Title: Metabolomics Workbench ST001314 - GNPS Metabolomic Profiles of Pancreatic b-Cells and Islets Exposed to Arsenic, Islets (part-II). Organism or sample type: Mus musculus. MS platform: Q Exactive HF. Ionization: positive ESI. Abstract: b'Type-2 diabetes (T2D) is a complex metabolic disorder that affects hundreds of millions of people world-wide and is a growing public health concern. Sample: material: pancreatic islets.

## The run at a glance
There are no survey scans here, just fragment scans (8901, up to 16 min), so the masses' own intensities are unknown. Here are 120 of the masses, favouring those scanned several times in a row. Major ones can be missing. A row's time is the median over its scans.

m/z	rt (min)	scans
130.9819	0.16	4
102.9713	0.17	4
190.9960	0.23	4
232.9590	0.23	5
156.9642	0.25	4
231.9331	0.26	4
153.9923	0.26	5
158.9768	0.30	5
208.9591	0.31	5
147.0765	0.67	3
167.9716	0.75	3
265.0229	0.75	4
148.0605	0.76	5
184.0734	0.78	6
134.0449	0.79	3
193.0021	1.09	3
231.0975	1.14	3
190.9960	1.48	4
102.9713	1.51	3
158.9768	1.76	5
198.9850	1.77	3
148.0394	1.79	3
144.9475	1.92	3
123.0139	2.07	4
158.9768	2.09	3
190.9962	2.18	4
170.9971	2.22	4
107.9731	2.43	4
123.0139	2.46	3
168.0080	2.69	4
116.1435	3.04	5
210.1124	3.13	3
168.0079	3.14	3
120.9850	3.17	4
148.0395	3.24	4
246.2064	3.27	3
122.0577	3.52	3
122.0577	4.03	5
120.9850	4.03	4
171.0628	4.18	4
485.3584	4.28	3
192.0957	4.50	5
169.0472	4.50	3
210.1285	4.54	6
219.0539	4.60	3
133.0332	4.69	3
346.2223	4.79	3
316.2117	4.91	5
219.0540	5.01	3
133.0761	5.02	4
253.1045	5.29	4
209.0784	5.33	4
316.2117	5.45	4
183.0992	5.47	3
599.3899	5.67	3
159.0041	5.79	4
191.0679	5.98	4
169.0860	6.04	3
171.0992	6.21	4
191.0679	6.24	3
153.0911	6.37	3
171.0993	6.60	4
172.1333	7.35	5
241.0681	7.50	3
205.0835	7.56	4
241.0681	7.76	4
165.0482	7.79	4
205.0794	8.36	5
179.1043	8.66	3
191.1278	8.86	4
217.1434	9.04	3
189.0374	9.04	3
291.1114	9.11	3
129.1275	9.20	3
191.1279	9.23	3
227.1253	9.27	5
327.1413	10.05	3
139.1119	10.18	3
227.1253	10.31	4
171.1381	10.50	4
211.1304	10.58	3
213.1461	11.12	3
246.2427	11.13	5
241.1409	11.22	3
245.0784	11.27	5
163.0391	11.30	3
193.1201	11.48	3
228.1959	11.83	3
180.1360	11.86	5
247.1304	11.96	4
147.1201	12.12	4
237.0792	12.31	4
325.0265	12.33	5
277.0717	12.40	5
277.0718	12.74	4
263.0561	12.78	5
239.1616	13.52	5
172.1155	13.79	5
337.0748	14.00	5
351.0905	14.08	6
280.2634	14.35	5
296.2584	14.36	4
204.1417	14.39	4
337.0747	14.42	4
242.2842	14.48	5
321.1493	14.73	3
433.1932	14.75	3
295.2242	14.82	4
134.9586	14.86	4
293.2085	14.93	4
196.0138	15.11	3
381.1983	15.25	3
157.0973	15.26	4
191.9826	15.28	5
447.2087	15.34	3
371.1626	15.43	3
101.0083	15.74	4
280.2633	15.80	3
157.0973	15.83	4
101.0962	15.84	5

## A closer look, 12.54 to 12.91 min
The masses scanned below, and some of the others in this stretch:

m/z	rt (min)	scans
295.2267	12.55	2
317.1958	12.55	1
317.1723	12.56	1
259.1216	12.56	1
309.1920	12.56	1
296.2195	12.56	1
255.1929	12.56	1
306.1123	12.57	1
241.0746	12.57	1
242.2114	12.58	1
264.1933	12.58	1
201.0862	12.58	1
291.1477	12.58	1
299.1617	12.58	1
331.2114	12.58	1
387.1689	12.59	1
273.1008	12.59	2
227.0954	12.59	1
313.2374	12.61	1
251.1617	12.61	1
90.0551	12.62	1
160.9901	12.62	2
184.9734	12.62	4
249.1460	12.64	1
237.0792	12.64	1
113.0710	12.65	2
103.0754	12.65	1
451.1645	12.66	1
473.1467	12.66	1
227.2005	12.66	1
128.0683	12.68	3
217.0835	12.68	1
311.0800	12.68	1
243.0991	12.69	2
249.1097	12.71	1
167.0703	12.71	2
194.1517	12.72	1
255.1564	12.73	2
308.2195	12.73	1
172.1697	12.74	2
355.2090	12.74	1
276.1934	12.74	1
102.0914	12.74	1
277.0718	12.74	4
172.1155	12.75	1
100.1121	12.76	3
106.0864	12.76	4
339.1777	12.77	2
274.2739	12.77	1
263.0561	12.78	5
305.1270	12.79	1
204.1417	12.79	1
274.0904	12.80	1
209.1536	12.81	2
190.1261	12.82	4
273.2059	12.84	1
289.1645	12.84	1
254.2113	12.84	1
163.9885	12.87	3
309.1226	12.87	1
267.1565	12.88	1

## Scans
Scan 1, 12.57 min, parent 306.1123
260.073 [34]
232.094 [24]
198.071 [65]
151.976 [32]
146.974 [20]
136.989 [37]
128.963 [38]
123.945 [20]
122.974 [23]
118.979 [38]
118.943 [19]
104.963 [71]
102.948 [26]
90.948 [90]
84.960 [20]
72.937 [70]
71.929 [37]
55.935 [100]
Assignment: Likely iron adduct ion: FeC12H26O5+. Confidence 0.76.

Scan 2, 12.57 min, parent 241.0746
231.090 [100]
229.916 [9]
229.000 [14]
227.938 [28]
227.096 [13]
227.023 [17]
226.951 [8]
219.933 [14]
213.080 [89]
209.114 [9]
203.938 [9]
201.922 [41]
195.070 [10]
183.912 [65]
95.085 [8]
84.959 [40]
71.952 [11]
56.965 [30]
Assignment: Likely calcium adduct ion: CaC10H17O4+. Confidence 0.54.

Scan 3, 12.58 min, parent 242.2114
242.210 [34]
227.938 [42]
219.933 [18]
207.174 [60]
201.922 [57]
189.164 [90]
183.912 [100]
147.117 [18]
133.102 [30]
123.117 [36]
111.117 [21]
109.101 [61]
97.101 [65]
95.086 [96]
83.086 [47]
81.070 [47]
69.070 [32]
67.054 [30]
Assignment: The ion is C14H28NO2+. Confidence 1.00.
Peaks: m/z 67.054 C5H7+ | m/z 69.070 C5H9+ | m/z 81.070 C6H9+ | m/z 83.086 C6H11+ | m/z 95.086 C7H11+ | m/z 97.101 C7H13+ | m/z 109.101 C8H13+ | m/z 111.117 C8H15+ | m/z 123.117 C9H15+ | m/z 133.102 C10H13+ | m/z 147.117 C11H15+ | m/z 189.164 C14H21+ | m/z 207.174 C14H23O+ | m/z 242.210 C14H28NO2+ precursor

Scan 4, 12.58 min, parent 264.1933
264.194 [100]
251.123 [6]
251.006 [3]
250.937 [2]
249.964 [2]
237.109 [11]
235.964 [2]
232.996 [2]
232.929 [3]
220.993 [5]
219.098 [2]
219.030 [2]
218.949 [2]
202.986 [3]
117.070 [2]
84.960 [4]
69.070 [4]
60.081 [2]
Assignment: The ion is C14H27NNaO2+. This ion alone may not settle the call.

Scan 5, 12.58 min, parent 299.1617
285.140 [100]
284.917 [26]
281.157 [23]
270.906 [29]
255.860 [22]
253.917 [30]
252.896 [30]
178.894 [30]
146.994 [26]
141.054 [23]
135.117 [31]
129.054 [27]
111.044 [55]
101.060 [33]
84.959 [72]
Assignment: No confident match or formula.

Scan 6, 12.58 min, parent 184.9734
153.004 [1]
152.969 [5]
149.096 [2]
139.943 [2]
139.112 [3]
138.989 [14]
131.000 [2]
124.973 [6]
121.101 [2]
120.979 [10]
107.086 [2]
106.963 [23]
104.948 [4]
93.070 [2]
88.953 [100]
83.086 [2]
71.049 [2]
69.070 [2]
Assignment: Reads as inorganic or metal-containing ion. Confidence 0.80.

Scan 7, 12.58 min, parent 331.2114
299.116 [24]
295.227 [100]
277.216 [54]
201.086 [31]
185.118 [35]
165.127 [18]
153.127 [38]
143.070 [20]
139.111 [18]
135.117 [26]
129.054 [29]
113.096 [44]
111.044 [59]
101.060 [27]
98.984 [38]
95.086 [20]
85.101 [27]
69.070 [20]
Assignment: C17H31O6+; most likely C17H30O6 as [M+H]+. No structure assigned. Confidence 0.90. Class: Fatty Acyls. A better scan would help confirm this.
Peaks: m/z 69.070 C5H9+ | m/z 85.101 C6H13+ | m/z 95.086 C7H11+ | m/z 101.060 C5H9O2+ | m/z 111.044 C6H7O2+ | m/z 113.096 C7H13O+ | m/z 129.054 C6H9O3+ | m/z 135.117 C10H15+ | m/z 139.111 C9H15O+ | m/z 143.070 C7H11O3+ | m/z 153.127 C10H17O+ | m/z 165.127 C11H17O+ | m/z 185.118 C10H17O3+

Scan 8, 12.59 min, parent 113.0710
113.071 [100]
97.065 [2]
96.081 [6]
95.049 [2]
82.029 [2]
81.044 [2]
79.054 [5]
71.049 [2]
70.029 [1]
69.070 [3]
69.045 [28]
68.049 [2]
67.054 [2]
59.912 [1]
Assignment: Tentatively OCCn1ccnc1 (C5H8N2O, [M+H]+). Confidence 0.58.
Structure candidates for C5H8N2O [M+H]+, most likely first: OCCn1ccnc1 (58%) | not listed (42%)
Peaks: m/z 68.049 C4H6N+ | m/z 69.045 C3H5N2+ | m/z 70.029 C3H4NO+ | m/z 81.044 C4H5N2+ | m/z 82.029 C4H4NO+ | m/z 113.071 C5H9N2O+ precursor

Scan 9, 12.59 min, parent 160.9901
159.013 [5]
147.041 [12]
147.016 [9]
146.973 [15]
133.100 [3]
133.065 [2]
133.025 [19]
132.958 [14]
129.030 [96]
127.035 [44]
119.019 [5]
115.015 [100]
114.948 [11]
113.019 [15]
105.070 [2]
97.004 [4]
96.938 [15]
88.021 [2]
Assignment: Likely magnesium adduct ion: MgC7H5OS+. Confidence 0.63.

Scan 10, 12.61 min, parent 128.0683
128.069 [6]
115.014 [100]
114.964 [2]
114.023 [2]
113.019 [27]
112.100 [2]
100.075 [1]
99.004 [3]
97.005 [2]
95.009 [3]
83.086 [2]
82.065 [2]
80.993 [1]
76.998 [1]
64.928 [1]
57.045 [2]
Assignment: The ion is C4H11NNaO2+. This ion alone may not settle the call. Some main peaks are unassigned, so the spectrum may be mixed.

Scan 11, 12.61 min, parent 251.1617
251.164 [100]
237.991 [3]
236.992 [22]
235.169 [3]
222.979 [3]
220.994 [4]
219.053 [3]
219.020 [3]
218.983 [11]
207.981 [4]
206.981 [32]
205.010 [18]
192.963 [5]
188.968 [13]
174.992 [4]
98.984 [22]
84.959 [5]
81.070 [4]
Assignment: No confident match or formula.

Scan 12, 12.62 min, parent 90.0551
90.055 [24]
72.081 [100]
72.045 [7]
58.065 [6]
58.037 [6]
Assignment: The ion is C3H8NO2+. A better scan would help confirm this.

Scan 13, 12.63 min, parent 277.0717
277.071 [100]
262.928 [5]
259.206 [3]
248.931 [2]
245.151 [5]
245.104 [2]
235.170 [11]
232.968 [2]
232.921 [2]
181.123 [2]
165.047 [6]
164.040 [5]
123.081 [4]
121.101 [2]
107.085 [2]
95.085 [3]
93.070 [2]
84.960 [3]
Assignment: No confident match or formula.

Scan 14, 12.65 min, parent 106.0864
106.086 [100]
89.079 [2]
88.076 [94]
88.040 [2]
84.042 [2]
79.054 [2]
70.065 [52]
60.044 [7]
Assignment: C4H11NO2, seen as [M+H]+; assigned to Diethanolamine, OCCNCCO. Confidence 0.92. Class: Organonitrogen compounds.
Structure candidates for C4H11NO2 [M+H]+, most likely first: Diethanolamine, OCCNCCO (92%) | not listed (8%)
Peaks: m/z 60.044 C2H6NO+ | m/z 70.065 C4H8N+ | m/z 88.076 C4H10NO+ | m/z 106.086 C4H12NO2+ precursor

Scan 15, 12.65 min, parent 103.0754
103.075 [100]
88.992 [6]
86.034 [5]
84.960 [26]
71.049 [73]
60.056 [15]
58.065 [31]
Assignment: C5H11O2+; most likely C5H10O2 as [M+H]+. No structure assigned. Confidence 0.94.
Structure candidates for C5H10O2 [M+H]+, most likely first: Methyl isobutyrate, COC(=O)C(C)C (44%) | Methyl butyrate, CCCC(=O)OC (9%) | not listed (47%)
Peaks: m/z 71.049 C4H7O+ | m/z 103.075 C5H11O2+ precursor

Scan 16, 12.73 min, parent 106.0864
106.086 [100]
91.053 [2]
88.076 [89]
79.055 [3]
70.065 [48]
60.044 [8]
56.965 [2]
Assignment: C4H11NO2, seen as [M+H]+; assigned to Diethanolamine, OCCNCCO. Confidence 0.92. Class: Organonitrogen compounds.
Structure candidates for C4H11NO2 [M+H]+, most likely first: Diethanolamine, OCCNCCO (92%) | not listed (8%)
Peaks: m/z 60.044 C2H6NO+ | m/z 70.065 C4H8N+ | m/z 88.076 C4H10NO+ | m/z 106.086 C4H12NO2+ precursor

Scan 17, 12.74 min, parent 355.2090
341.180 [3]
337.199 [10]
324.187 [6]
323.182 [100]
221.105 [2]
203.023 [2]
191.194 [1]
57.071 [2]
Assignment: C17H32NaO6+; most likely C17H32O6 as [M+Na]+. No structure assigned. Confidence 0.73.
Peaks: m/z 323.182 C16H28NaO5+ | m/z 337.199 C17H30NaO5+

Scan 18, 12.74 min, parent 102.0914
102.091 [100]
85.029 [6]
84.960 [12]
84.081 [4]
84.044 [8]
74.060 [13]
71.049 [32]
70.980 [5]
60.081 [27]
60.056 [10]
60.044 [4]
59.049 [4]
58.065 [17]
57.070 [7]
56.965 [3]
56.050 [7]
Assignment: The ion is C5H12NO+. Confidence 1.00.
Peaks: m/z 56.050 C3H6N+ | m/z 57.070 C4H9+ | m/z 58.065 C3H8N+ | m/z 59.049 C3H7O+ | m/z 60.044 C2H6NO+ | m/z 60.081 C3H10N+ | m/z 71.049 C4H7O+ | m/z 74.060 C3H8NO+ | m/z 84.081 C5H10N+ | m/z 102.091 C5H12NO+ precursor

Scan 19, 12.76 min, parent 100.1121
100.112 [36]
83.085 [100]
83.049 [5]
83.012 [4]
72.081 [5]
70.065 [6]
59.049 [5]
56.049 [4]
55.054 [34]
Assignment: The ion is C6H14N+. Confidence 1.00. Class: Organonitrogen compounds.
Peaks: m/z 55.054 C4H7+ | m/z 56.049 C3H6N+ | m/z 70.065 C4H8N+ | m/z 72.081 C4H10N+ | m/z 83.085 C6H11+ | m/z 100.112 C6H14N+ precursor

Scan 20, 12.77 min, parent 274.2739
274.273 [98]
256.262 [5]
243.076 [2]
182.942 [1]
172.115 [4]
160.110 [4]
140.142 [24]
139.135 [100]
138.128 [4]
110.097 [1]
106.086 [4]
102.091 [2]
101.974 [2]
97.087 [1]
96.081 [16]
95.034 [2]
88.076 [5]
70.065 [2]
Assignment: The ion is C16H36NO2+. Confidence 1.00.
Peaks: m/z 256.262 C16H34NO+ | m/z 274.273 C16H36NO2+ precursor

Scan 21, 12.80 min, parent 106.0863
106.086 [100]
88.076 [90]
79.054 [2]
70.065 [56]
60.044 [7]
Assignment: C4H11NO2, seen as [M+H]+; assigned to Diethanolamine, OCCNCCO. Confidence 0.92. Class: Organonitrogen compounds.
Structure candidates for C4H11NO2 [M+H]+, most likely first: Diethanolamine, OCCNCCO (92%) | not listed (8%)
Peaks: m/z 60.044 C2H6NO+ | m/z 70.065 C4H8N+ | m/z 88.076 C4H10NO+ | m/z 106.086 C4H12NO2+ precursor

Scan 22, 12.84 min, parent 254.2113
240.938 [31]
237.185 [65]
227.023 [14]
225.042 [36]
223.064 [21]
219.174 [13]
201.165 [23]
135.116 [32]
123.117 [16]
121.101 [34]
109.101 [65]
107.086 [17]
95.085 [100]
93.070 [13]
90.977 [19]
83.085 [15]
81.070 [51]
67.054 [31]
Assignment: The ion is C15H28NO2+. Confidence 1.00.
Peaks: m/z 67.054 C5H7+ | m/z 81.070 C6H9+ | m/z 83.085 C6H11+ | m/z 93.070 C7H9+ | m/z 95.085 C7H11+ | m/z 107.086 C8H11+ | m/z 109.101 C8H13+ | m/z 121.101 C9H13+ | m/z 123.117 C9H15+ | m/z 135.116 C10H15+ | m/z 201.165 C15H21+ | m/z 219.174 C15H23O+ | m/z 237.185 C15H25O2+

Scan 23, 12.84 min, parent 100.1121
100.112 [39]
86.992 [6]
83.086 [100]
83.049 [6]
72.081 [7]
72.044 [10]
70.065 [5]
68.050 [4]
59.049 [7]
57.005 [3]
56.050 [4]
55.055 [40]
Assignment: The ion is C6H14N+. Confidence 1.00. Class: Organonitrogen compounds.
Peaks: m/z 55.055 C4H7+ | m/z 70.065 C4H8N+ | m/z 72.081 C4H10N+ | m/z 83.086 C6H11+ | m/z 100.112 C6H14N+ precursor

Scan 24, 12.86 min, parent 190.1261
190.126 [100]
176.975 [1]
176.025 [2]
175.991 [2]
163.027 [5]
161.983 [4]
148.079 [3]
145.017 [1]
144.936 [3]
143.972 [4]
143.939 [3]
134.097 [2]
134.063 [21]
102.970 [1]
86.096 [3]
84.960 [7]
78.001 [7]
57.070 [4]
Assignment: Tentative composition C9H20NOS+. Confidence 0.82.
Peaks: m/z 57.070 C4H9+ | m/z 78.001 CH4NOS+ | m/z 86.096 C5H12N+ | m/z 134.063 C5H12NOS+ | m/z 148.079 C6H14NOS+ | m/z 190.126 C9H20NOS+ precursor

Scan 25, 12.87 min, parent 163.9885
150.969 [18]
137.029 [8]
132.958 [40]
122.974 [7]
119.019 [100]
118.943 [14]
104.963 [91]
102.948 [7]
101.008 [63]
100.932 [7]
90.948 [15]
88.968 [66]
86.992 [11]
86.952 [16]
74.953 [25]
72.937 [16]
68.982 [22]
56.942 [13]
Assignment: Reads as inorganic or metal-containing ion. Confidence 0.80.

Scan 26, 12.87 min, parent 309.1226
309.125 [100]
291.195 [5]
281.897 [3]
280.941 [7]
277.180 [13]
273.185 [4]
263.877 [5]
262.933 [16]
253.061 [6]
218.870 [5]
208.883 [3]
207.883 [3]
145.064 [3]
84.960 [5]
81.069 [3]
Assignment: Neutral losses: C4H8 to 253.061.

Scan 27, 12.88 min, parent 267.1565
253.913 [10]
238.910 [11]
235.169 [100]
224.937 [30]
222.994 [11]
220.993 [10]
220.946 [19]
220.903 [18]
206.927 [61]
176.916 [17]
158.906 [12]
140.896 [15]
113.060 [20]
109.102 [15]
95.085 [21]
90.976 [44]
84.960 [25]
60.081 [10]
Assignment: Unassigned.

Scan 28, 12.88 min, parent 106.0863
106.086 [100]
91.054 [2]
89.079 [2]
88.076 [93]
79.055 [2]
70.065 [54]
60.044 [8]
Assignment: C4H11NO2, seen as [M+H]+; assigned to Diethanolamine, OCCNCCO. Confidence 0.92. Class: Organonitrogen compounds.
Structure candidates for C4H11NO2 [M+H]+, most likely first: Diethanolamine, OCCNCCO (92%) | not listed (8%)
Peaks: m/z 60.044 C2H6NO+ | m/z 70.065 C4H8N+ | m/z 88.076 C4H10NO+ | m/z 106.086 C4H12NO2+ precursor

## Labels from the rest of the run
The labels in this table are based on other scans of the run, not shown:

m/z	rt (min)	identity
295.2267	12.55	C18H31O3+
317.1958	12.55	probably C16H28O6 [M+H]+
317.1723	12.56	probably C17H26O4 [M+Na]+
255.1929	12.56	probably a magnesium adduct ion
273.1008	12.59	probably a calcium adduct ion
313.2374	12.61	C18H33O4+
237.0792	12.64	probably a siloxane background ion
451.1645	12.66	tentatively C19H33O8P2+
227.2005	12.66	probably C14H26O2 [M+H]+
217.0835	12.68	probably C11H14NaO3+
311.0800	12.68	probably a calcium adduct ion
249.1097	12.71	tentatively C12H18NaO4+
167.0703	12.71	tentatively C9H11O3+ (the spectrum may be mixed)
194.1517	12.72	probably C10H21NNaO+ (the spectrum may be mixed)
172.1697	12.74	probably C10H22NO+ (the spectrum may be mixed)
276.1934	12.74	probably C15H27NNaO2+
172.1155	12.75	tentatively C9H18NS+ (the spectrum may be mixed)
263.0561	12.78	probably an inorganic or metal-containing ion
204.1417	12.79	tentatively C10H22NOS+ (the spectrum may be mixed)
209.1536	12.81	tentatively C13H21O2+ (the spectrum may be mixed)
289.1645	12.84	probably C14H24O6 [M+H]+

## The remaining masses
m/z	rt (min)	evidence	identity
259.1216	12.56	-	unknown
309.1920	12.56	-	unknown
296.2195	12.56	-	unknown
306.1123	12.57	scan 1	probably an iron adduct ion
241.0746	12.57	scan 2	probably a calcium adduct ion
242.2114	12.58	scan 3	C14H28NO2+
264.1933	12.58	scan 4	probably C14H27NNaO2+
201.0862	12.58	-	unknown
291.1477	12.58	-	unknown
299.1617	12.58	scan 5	unknown
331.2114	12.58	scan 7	probably C17H30O6 [M+H]+
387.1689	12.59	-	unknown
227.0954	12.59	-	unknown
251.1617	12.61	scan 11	unknown
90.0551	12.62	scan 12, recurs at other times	probably C3H8NO2+ (perhaps background, or a peak's tail)
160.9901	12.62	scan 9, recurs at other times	probably a magnesium adduct ion (perhaps background, or a peak's tail)
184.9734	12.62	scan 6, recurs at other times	probably an inorganic or metal-containing ion (perhaps background, or a peak's tail)
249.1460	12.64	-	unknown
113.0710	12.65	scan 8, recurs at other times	tentatively OCCn1ccnc1, C5H8N2O [M+H]+ (perhaps background, or a peak's tail)
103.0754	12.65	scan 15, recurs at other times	probably C5H10O2 [M+H]+ (perhaps background, or a peak's tail)
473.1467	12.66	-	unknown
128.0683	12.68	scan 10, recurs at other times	probably C4H11NNaO2+ (the spectrum may be mixed) (perhaps background, or a peak's tail)
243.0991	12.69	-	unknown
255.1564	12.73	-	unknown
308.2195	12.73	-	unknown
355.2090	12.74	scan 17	probably C17H32O6 [M+Na]+
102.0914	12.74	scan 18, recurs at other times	C5H12NO+ (perhaps background, or a peak's tail)
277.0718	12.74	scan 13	unknown
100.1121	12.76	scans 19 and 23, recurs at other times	C6H14N+ (perhaps background, or a peak's tail)
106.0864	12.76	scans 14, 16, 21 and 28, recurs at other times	Diethanolamine, C4H11NO2 [M+H]+, usually a lab contaminant (perhaps background, or a peak's tail)
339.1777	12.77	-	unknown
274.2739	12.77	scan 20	C16H36NO2+
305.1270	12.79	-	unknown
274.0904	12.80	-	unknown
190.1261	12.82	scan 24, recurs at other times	tentatively C9H20NOS+ (perhaps background, or a peak's tail)
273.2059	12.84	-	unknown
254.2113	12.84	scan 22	C15H28NO2+
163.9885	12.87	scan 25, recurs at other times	probably an inorganic or metal-containing ion (perhaps background, or a peak's tail)
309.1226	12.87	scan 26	unknown
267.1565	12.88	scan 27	unknown